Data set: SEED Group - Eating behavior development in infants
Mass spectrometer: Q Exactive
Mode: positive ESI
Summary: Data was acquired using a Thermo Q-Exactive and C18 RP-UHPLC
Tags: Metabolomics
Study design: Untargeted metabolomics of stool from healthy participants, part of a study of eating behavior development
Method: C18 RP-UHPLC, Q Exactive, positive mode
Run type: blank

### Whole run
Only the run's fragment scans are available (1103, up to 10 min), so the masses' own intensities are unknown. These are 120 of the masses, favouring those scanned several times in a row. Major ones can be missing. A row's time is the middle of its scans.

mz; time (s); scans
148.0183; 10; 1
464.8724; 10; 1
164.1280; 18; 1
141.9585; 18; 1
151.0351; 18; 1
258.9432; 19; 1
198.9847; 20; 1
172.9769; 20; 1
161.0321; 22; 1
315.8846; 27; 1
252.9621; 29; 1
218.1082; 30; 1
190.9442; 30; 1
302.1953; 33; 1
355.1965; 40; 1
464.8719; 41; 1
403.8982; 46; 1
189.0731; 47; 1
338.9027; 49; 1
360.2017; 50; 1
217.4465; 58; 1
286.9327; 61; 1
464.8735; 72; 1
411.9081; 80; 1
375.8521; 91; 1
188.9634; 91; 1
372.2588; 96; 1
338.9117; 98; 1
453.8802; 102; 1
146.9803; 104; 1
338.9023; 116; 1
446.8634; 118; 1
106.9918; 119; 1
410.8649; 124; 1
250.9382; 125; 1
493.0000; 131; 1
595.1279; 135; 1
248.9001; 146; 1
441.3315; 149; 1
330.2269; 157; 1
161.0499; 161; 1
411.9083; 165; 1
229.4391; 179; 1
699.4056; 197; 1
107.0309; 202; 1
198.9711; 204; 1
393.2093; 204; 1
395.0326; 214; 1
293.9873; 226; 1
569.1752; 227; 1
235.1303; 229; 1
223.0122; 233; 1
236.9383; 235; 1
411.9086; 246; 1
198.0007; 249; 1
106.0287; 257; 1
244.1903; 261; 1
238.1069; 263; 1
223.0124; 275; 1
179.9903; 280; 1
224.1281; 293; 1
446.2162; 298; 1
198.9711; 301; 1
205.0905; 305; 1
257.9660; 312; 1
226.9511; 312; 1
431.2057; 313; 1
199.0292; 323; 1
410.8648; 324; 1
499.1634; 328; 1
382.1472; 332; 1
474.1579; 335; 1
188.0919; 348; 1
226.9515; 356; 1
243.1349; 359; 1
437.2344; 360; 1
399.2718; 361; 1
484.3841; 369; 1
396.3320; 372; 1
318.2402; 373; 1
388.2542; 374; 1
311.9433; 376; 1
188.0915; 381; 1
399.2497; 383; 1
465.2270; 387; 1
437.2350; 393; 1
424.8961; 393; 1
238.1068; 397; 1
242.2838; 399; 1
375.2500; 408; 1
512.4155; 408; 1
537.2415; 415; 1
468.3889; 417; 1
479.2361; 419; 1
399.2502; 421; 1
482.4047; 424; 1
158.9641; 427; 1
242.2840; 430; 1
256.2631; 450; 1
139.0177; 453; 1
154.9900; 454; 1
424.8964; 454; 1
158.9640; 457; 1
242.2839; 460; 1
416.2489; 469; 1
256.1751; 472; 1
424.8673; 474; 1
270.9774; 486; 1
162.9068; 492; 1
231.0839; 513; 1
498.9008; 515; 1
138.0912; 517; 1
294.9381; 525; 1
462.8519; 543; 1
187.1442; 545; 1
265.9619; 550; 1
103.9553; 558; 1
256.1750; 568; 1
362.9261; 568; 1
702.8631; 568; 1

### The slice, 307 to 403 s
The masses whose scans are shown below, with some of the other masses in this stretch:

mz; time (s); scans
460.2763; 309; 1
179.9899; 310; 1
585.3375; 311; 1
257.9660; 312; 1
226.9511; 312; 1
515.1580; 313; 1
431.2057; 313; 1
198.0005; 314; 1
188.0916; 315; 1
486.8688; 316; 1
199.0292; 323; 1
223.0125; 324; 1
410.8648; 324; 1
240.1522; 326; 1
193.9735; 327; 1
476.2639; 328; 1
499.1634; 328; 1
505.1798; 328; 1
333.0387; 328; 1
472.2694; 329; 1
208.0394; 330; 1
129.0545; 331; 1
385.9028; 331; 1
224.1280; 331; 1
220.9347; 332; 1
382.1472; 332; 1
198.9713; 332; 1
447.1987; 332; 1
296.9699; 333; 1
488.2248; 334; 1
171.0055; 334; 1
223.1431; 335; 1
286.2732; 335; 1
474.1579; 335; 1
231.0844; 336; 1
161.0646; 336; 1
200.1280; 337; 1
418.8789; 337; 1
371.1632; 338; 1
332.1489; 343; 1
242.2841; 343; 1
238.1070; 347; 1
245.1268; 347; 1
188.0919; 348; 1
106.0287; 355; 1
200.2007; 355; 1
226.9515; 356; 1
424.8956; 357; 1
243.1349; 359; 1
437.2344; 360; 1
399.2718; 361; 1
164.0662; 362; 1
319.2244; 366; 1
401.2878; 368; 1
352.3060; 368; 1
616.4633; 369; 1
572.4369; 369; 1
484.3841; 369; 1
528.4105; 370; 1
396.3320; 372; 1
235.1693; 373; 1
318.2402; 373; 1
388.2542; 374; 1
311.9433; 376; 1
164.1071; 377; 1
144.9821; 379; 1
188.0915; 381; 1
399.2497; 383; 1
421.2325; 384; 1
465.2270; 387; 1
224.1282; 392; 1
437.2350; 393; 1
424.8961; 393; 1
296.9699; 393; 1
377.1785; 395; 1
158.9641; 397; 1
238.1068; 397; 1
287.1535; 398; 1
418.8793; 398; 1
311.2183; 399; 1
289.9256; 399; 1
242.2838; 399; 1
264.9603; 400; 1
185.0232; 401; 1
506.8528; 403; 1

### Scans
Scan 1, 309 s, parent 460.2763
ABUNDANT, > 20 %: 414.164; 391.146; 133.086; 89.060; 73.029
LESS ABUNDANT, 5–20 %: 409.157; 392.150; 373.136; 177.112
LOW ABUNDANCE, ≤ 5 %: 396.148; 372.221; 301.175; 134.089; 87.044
Low-mass fragments fit 133.086 C6H13O3+, 89.060 C4H9O2+, 73.029 C3H5O2+. No formula scored well. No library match.

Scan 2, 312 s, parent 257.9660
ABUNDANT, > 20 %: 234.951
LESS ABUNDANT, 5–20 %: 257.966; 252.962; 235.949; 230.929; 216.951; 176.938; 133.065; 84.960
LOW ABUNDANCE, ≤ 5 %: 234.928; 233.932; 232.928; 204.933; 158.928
Reads as inorganic or metal-containing ion.

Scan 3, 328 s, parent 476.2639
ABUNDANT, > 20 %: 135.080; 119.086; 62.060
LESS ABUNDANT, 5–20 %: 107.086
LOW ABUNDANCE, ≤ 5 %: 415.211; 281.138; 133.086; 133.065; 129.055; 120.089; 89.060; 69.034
Low-mass fragments fit 135.080 C9H11O+, 119.086 C9H11+, 107.086 C8H11+, 62.060 C2H8NO+. Tentative formulas, best first: C26H38NO7+ 0.86. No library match.

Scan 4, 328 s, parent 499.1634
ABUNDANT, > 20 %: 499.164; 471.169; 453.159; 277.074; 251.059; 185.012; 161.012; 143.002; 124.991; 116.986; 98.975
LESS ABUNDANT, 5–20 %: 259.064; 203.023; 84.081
Mass differences fit CO to 471.169, CH2O2 to 453.159. Low-mass fragments fit 84.081 C5H10N+. No formula scored well. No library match.

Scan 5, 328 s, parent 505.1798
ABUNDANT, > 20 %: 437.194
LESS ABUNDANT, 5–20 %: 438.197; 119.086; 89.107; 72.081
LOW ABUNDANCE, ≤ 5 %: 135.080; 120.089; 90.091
Low-mass fragments fit 119.086 C9H11+, 89.107 C4H13N2+, 72.081 C4H10N+. No formula scored well. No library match.

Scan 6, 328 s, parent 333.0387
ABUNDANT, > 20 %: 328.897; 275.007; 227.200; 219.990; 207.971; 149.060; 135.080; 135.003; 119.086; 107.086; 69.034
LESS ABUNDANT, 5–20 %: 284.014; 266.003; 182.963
Low-mass fragments fit 135.080 C9H11O+, 119.086 C9H11+, 107.086 C8H11+, 69.034 C4H5O+. No formula scored well. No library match.

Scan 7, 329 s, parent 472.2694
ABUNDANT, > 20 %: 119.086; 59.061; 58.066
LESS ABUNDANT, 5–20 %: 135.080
Low-mass fragments fit 135.080 C9H11O+, 119.086 C9H11+, 59.061 C2H7N2+, 58.066 C3H8N+. No formula scored well. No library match.

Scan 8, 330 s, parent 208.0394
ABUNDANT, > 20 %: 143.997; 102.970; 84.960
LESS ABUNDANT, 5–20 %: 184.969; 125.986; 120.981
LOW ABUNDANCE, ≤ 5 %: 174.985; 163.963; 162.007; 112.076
Reads as inorganic or metal-containing ion.

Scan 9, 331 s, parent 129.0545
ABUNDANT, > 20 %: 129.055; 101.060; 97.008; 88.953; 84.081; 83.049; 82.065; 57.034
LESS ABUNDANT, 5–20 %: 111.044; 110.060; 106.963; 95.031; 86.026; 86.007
Mass differences fit H2O to 111.044, CO to 101.060, CH2O2 to 83.049. Low-mass fragments fit 111.044 C6H7O2+, 101.060 C5H9O2+, 83.049 C5H7O+, 57.034 C3H5O+. No formula scored well. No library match.

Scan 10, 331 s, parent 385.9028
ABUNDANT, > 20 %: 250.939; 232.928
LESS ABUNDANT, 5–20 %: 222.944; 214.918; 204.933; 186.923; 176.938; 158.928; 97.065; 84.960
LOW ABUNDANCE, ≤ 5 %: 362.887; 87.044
Reads as inorganic or metal-containing ion.

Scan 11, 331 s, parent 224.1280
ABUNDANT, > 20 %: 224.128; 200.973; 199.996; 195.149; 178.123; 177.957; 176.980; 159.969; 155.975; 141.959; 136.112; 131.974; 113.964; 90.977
Mass differences fit CH2O2 to 178.123. Best ion formula, uncertain: C12H18NO3+. The call may need more than this one scan. Some main peaks are unassigned, so the spectrum may be mixed.

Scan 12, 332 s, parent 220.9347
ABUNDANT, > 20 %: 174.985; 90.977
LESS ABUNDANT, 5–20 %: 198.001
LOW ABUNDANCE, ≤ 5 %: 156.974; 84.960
Reads as inorganic or metal-containing ion. This scan alone may not settle the call.

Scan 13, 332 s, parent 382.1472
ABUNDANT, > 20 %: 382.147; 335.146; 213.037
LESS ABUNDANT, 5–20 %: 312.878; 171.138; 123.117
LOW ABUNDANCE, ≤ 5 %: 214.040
Low-mass fragments fit 171.138 C10H19O2+, 123.117 C9H15+. Tentative formulas, best first: C22H24NO3S+ 0.46; C16H25NNaO8+ 0.42. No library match.

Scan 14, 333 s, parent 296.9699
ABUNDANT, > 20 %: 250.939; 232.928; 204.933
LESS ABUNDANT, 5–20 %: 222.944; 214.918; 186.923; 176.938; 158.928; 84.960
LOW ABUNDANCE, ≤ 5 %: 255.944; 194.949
Reads as inorganic or metal-containing ion.

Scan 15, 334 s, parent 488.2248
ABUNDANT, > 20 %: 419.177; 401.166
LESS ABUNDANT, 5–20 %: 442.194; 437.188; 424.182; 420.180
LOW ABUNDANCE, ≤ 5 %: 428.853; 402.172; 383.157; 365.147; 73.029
Tentative formulas, best first: C19H39NO11P+ 0.11. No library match.

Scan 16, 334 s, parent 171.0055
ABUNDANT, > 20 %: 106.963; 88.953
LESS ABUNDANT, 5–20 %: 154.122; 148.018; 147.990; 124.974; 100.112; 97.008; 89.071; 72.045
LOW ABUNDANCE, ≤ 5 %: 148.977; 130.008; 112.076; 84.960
No formula scored well. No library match.

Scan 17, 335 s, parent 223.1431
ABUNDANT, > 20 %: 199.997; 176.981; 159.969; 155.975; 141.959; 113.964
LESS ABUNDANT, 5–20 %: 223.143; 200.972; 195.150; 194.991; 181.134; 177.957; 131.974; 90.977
Mass differences fit C2H2O to 181.134. No formula scored well. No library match.

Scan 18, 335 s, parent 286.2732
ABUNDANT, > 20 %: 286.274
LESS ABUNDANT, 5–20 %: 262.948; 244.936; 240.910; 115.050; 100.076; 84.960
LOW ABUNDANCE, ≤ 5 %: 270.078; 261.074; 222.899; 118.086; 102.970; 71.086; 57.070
Best ion formula, uncertain: C17H36NO2+.

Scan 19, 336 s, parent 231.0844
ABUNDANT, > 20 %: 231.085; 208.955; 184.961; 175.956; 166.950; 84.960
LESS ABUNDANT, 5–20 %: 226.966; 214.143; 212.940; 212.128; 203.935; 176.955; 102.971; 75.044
Low-mass fragments fit 75.044 C3H7O2+. No formula scored well. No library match.

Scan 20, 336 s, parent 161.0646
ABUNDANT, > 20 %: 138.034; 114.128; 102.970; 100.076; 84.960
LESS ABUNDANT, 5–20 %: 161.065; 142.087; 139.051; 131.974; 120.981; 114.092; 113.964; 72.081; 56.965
No formula scored well. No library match.

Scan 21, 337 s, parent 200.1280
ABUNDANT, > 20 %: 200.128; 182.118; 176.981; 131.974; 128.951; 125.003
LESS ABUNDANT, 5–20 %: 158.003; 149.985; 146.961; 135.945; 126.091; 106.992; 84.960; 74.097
Mass differences fit H2O to 182.118. Best ion formula, uncertain: C10H18NO3+.

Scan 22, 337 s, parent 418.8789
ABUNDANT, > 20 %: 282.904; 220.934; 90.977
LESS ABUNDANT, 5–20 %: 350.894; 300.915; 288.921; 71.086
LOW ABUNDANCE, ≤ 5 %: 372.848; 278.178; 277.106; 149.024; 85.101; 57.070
Reads as inorganic or metal-containing ion.

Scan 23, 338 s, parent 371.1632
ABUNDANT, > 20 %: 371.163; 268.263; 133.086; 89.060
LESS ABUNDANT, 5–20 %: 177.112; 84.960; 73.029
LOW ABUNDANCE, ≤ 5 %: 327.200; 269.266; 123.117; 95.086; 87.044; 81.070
Low-mass fragments fit 133.086 C6H13O3+, 89.060 C4H9O2+, 73.029 C3H5O2+. No formula scored well. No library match.

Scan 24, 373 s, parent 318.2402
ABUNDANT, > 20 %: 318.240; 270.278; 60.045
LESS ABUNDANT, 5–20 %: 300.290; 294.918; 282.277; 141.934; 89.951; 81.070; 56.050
Best ion formula, uncertain: C18H33NNaO2+. This ion alone may not settle the call.

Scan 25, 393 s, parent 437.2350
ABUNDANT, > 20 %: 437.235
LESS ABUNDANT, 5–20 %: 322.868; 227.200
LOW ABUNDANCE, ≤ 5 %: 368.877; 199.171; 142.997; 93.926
The ion is C18H38NaO10+. This ion alone may not settle the call.

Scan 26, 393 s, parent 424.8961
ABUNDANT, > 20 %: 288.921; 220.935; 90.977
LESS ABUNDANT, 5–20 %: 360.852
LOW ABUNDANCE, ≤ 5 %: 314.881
Reads as inorganic or metal-containing ion. This scan alone may not settle the call.

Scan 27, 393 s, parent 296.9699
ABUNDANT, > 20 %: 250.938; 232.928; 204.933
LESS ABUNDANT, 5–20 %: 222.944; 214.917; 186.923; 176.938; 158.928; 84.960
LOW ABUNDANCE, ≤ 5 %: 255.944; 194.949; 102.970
Reads as inorganic or metal-containing ion.

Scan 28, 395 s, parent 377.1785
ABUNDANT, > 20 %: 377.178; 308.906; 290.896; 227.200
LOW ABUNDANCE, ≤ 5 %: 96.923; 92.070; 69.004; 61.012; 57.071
Best ion formula, uncertain: C15H30NaO9+. This ion alone may not settle the call.

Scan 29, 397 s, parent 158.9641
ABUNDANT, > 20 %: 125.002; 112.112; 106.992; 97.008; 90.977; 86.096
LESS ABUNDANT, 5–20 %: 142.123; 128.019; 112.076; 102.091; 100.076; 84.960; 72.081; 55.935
No formula scored well. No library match.

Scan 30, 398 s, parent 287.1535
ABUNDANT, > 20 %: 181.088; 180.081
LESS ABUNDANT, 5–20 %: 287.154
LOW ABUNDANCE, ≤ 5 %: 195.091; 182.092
Ion C20H19N2+, likely [M+H]+ of C20H18N2; structure open.

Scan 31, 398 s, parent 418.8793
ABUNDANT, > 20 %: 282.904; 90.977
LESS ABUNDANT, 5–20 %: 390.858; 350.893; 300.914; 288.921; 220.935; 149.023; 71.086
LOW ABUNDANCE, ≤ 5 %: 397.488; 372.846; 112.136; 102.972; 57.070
Reads as inorganic or metal-containing ion.

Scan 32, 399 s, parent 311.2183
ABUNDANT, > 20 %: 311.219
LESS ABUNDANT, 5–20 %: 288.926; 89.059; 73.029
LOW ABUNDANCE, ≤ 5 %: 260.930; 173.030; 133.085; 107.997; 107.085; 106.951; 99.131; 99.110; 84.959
Low-mass fragments fit 107.085 C8H11+, 89.059 C4H9O2+, 73.029 C3H5O2+. No formula scored well. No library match.

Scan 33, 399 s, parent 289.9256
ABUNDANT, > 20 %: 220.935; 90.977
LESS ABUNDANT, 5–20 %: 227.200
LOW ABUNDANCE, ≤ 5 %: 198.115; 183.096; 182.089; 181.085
Reads as inorganic or metal-containing ion.

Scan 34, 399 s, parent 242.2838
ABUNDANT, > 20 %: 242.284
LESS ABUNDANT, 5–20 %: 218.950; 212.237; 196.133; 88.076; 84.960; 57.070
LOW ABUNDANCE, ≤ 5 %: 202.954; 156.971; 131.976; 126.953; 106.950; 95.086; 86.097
The ion is C16H36N+.

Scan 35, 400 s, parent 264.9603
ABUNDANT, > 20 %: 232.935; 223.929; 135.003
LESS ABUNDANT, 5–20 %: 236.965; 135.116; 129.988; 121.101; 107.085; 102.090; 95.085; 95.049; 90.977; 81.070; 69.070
Mass differences fit CH4O to 232.935. No formula scored well. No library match.

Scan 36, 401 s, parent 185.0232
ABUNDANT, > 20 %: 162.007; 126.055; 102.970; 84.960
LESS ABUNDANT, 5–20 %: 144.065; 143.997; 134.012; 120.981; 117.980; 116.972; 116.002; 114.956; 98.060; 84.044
Probably not a sample metabolite as such: calcium adduct ion, CaC5H9N2O3+.

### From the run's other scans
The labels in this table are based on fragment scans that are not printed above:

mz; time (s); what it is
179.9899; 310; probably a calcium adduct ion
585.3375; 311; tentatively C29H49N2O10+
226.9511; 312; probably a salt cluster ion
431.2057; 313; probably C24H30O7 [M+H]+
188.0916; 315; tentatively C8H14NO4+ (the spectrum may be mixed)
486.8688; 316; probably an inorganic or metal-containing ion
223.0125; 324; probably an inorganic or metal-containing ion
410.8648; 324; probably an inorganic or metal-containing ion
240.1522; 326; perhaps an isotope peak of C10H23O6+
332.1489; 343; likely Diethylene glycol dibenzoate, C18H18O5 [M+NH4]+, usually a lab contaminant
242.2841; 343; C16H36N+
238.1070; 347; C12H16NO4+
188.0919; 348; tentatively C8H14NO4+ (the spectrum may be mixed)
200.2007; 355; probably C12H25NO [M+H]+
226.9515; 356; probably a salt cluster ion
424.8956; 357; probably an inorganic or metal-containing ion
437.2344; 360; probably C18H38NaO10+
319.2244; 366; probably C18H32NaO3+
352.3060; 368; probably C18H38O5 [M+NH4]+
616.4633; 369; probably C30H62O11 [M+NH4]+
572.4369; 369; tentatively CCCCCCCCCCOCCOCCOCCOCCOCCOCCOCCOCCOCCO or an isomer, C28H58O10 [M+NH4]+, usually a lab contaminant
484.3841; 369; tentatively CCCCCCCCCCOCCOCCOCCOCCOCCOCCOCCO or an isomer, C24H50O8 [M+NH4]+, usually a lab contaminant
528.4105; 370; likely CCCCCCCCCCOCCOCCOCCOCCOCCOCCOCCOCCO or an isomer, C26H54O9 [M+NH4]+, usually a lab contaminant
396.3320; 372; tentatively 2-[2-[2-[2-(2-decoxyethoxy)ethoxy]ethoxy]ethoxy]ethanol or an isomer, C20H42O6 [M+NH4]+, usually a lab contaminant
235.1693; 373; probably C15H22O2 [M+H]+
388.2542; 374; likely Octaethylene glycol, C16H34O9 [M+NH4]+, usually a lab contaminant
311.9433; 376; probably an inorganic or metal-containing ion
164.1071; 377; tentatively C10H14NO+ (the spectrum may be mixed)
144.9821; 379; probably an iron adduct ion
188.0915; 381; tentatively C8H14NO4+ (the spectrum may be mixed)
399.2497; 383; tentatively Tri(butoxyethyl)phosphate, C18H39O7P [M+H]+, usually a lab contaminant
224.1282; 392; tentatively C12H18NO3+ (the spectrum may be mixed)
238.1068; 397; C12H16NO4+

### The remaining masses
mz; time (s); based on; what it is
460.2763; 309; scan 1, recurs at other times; unknown (perhaps background, or a peak's tail)
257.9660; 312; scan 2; probably an inorganic or metal-containing ion
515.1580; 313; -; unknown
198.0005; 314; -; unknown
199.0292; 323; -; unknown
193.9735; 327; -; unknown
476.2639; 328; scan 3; unknown
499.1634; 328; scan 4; unknown
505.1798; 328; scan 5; unknown
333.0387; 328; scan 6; unknown
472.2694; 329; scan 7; unknown
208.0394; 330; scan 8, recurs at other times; probably an inorganic or metal-containing ion (perhaps background, or a peak's tail)
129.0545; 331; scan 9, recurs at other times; unknown (perhaps background, or a peak's tail)
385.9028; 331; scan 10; probably an inorganic or metal-containing ion
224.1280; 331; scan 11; tentatively C12H18NO3+ (the spectrum may be mixed)
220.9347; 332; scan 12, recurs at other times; probably an inorganic or metal-containing ion (perhaps background, or a peak's tail)
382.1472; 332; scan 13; unknown
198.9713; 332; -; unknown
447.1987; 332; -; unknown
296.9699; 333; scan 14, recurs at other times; probably an inorganic or metal-containing ion (perhaps background, or a peak's tail)
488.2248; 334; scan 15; unknown
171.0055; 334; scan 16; unknown
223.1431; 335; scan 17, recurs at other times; unknown (perhaps background, or a peak's tail)
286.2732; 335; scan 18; tentatively C17H36NO2+
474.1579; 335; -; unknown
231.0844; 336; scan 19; unknown
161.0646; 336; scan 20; unknown
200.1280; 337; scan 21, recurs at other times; tentatively C10H18NO3+ (perhaps background, or a peak's tail)
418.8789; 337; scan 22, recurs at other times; probably an inorganic or metal-containing ion (perhaps background, or a peak's tail)
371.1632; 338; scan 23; unknown
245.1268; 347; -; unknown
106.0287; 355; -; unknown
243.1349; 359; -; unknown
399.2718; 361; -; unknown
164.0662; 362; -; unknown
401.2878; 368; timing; probably [M+Na]+ of the molecule that gives 396.3320 (C20H42O6), usually a lab contaminant
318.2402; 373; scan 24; tentatively C18H33NNaO2+
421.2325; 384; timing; probably [M+Na]+ of the molecule that gives 399.2497 (tentatively Tri(butoxyethyl)phosphate), usually a lab contaminant
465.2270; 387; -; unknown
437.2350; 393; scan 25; probably C18H38NaO10+
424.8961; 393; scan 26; probably an inorganic or metal-containing ion
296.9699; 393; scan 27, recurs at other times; probably an inorganic or metal-containing ion (perhaps background, or a peak's tail)
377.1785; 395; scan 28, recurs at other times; tentatively C15H30NaO9+ (perhaps background, or a peak's tail)
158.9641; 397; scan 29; unknown
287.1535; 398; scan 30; probably C20H18N2 [M+H]+
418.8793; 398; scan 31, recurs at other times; probably an inorganic or metal-containing ion (perhaps background, or a peak's tail)
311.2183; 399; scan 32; unknown
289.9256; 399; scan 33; probably an inorganic or metal-containing ion
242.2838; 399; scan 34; probably C16H36N+
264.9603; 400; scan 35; unknown
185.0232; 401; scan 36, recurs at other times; probably a calcium adduct ion (perhaps background, or a peak's tail)
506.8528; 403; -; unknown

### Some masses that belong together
- At 372 s, 2 masses probably come from one molecule, tentatively 2-[2-[2-[2-(2-decoxyethoxy)ethoxy]ethoxy]ethoxy]ethanol or an isomer (C20H42O6), usually a lab contaminant: 396.3320 [M+NH4]+ and 401.2878 [M+Na]+.
- At 383 s, 2 masses probably come from one molecule, tentatively Tri(butoxyethyl)phosphate (C18H39O7P), usually a lab contaminant: 399.2497 [M+H]+ and 421.2325 [M+Na]+.